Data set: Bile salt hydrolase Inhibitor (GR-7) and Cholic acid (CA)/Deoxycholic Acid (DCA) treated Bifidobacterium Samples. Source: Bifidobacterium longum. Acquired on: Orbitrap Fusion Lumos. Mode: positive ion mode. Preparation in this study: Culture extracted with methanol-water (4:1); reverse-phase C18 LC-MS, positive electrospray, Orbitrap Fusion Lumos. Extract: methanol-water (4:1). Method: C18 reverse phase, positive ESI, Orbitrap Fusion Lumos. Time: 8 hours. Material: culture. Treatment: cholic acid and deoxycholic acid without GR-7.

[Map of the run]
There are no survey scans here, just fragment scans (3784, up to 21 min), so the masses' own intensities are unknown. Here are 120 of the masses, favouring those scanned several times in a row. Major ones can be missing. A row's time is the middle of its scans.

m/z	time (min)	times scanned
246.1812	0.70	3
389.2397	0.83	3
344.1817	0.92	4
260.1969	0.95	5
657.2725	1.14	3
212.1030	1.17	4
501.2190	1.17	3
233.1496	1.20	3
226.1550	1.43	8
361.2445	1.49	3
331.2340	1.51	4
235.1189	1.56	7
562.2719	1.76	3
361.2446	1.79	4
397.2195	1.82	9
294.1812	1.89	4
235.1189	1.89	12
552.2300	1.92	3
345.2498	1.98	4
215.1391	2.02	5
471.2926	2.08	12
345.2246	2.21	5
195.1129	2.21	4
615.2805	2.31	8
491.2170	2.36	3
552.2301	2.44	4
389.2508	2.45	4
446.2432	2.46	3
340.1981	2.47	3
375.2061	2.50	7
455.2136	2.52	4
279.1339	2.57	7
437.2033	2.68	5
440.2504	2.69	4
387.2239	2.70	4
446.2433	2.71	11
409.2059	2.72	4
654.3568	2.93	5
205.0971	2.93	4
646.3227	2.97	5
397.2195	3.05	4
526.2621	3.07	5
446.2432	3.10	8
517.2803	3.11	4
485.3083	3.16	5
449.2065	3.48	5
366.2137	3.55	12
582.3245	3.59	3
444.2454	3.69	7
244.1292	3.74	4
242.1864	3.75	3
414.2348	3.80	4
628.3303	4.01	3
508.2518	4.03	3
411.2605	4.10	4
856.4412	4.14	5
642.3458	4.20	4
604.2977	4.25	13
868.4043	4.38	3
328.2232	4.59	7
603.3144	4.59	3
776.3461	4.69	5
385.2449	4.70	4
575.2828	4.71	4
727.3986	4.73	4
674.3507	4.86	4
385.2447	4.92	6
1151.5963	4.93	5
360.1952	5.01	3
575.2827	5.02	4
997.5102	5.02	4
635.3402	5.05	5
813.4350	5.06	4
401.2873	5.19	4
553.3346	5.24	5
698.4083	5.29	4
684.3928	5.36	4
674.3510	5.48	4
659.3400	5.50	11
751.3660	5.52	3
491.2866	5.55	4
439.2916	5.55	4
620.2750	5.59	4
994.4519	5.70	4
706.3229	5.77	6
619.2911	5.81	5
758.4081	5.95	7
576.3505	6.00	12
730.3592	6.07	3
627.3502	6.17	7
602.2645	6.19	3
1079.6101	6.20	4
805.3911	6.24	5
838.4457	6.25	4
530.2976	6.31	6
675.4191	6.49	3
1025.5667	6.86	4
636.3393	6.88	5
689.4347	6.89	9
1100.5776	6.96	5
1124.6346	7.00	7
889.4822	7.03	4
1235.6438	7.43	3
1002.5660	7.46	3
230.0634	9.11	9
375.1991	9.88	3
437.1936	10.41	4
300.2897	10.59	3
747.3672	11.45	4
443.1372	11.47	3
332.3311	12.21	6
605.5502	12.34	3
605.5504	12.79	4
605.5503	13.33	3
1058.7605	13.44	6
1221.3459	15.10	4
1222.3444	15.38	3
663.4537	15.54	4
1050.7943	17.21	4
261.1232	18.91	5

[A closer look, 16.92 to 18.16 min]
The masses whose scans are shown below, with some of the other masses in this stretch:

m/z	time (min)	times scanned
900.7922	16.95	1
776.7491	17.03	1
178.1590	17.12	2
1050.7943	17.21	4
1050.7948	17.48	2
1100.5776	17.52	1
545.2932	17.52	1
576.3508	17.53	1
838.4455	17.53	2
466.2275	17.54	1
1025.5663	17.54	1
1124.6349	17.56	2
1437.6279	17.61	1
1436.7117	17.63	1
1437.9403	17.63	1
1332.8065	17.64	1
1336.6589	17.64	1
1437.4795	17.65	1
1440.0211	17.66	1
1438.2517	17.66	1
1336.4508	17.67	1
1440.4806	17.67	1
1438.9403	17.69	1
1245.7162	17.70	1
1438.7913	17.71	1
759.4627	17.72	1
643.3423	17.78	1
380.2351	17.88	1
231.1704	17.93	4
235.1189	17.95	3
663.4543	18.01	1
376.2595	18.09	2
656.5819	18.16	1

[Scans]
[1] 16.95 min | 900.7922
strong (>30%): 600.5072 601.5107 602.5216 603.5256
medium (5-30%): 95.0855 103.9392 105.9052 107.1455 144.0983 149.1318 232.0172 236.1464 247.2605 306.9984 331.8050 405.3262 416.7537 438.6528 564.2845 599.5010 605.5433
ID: The ion is C57H104NO6+. The selected precursor is its M+2 isotope peak.

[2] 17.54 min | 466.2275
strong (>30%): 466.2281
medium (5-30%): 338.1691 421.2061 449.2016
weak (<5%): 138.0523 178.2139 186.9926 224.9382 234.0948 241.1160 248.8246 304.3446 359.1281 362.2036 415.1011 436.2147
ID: Losses from the precursor: NH3 to 449.2016, CH3NO to 421.2061. Tentative composition C19H33N5NaO7+. Confidence 0.61.

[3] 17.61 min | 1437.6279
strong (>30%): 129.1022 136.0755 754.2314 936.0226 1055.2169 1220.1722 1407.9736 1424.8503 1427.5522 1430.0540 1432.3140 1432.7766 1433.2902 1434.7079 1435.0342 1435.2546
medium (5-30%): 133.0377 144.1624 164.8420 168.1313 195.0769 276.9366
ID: By mass alone: 136.0755 C8H10NO+, 129.1022 C6H13N2O+. Commonly read as 136.0755 (tyrosine immonium), though other structures fit.

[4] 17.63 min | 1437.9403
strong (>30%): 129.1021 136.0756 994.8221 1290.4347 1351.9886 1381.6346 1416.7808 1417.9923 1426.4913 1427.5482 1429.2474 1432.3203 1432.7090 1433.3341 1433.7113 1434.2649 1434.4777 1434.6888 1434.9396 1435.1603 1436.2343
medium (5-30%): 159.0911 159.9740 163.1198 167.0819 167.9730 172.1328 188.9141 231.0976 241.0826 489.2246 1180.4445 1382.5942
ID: By mass alone: 172.1328 C9H18NO2+, 159.0911 C10H11N2+, 136.0756 C8H10NO+, 129.1021 C6H13N2O+. Commonly read as 159.0911 (tryptophan immonium), 136.0756 (tyrosine immonium), though other structures fit.

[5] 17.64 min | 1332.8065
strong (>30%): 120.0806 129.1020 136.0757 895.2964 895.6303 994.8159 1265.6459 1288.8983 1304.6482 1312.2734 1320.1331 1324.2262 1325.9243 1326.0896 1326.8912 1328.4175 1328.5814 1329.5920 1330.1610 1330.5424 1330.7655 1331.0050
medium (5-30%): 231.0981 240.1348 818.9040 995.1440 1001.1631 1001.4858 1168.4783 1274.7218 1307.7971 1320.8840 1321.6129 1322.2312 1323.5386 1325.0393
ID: By mass alone: 136.0757 C8H10NO+, 129.1020 C6H13N2O+, 120.0806 C8H10N+. Commonly read as 136.0757 (tyrosine immonium), 120.0806 (phenylalanine immonium), though other structures fit.

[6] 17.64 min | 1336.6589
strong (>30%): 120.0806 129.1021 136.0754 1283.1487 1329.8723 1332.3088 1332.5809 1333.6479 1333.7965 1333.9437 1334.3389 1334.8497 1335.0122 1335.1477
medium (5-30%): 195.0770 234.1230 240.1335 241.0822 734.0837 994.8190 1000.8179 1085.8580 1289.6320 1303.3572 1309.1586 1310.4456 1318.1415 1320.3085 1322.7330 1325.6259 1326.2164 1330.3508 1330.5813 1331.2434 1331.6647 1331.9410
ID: By mass alone: 136.0754 C8H10NO+, 129.1021 C6H13N2O+, 120.0806 C8H10N+. Commonly read as 136.0754 (tyrosine immonium), 120.0806 (phenylalanine immonium), though other structures fit.

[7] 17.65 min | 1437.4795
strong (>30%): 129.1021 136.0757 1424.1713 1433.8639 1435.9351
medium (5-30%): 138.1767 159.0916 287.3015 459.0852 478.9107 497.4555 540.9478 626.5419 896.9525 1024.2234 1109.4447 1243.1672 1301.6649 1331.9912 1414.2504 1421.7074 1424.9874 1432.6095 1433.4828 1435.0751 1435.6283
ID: By mass alone: 159.0916 C10H11N2+, 136.0757 C8H10NO+, 129.1021 C6H13N2O+. Commonly read as 136.0757 (tyrosine immonium), though other structures fit.

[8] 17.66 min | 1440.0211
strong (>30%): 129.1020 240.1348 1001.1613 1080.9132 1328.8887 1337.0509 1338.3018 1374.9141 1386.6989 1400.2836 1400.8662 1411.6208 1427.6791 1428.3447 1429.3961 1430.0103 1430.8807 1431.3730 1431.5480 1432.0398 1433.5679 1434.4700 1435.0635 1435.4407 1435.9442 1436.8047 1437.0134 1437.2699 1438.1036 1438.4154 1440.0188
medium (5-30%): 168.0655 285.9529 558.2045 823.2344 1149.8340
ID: By mass alone: 168.0655 C8H10NO3+, 129.1020 C6H13N2O+.

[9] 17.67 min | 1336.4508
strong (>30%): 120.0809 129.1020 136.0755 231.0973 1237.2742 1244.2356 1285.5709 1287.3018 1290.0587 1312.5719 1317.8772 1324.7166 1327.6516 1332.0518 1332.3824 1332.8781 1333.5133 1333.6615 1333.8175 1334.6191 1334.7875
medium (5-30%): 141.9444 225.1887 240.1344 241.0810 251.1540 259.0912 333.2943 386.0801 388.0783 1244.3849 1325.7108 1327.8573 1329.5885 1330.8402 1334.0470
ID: By mass alone: 136.0755 C8H10NO+, 129.1020 C6H13N2O+, 120.0809 C8H10N+. Commonly read as 136.0755 (tyrosine immonium), 120.0809 (phenylalanine immonium), though other structures fit.

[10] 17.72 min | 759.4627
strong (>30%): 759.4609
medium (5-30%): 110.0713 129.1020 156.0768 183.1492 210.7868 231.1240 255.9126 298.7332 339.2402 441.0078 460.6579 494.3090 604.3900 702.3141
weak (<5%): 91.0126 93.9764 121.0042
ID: By mass alone: 156.0768 C6H10N3O2+, 129.1020 C6H13N2O+, 110.0713 C5H8N3+. Commonly read as 110.0713 (histidine immonium), though other structures fit.

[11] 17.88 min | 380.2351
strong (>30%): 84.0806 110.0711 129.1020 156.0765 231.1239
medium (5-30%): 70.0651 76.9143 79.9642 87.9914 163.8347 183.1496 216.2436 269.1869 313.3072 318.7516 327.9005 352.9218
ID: By mass alone: 156.0765 C6H10N3O2+, 129.1020 C6H13N2O+, 110.0711 C5H8N3+, 84.0806 C5H10N+, 70.0651 C4H8N+. Commonly read as 110.0711 (histidine immonium), 84.0806 (lysine or pipecolate immonium), 70.0651 (proline immonium), though other structures fit.

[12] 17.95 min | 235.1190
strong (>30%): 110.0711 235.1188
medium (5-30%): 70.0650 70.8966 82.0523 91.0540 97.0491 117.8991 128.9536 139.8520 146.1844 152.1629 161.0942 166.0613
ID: [M+H]+ of C11H14N4O2, probably Cyclo(his-pro), O=C1C(Cc2cnc[nH]2)N=C(O)C2CCCN12. Confidence 0.71. Class: Carboxylic acids and derivatives.
Candidates for C11H14N4O2 [M+H]+, with the chance of each: Cyclo(his-pro), O=C1C(Cc2cnc[nH]2)N=C(O)C2CCCN12: 0.71 | other: 0.29

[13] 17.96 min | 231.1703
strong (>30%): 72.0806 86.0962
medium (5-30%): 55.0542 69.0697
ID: Tentatively H-Ile-Val-OH, CCC(C)C(N)C(=O)NC(C(=O)O)C(C)C or a related isomer (C11H22N2O3, [M+H]+). Confidence 0.56. Class: Carboxylic acids and derivatives.
Candidates for C11H22N2O3 [M+H]+, with the chance of each: H-Ile-Val-OH, CCC(C)C(N)C(=O)NC(C(=O)O)C(C)C: 0.25 | Leucylvaline, CC(C)CC(N)C(=O)NC(C(=O)O)C(C)C: 0.06 | other: 0.69

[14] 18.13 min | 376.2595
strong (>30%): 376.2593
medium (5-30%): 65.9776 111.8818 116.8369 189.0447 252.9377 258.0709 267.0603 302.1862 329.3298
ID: Tentative composition C21H34N3O3+. A better scan would help confirm this.

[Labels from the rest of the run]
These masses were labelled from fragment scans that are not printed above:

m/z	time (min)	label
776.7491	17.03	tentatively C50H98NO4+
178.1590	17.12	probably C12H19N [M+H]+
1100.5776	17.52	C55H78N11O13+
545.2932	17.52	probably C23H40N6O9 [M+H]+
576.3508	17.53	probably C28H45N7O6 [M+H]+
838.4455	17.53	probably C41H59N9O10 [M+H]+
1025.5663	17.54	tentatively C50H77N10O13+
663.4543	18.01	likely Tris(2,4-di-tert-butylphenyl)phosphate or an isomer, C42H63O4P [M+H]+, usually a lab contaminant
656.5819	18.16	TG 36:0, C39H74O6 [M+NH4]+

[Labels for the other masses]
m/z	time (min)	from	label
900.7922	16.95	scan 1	perhaps an isotope peak of C57H104NO6+
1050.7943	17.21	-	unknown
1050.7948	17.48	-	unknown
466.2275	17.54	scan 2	tentatively C19H33N5NaO7+
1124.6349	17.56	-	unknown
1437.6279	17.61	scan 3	unknown
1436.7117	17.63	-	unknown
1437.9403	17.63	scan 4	unknown
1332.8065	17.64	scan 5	unknown
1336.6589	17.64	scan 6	unknown
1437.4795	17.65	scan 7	unknown
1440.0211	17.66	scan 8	unknown
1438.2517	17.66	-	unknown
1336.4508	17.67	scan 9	unknown
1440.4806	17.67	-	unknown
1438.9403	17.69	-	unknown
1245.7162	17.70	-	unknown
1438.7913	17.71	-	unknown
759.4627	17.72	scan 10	unknown
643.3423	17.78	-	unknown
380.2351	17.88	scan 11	unknown
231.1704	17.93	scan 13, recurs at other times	tentatively H-Ile-Val-OH or an isomer, C11H22N2O3 [M+H]+ (perhaps background, or a peak's tail)
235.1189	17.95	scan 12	likely Cyclo(his-pro), C11H14N4O2 [M+H]+
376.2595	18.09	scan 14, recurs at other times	tentatively C21H34N3O3+ (perhaps background, or a peak's tail)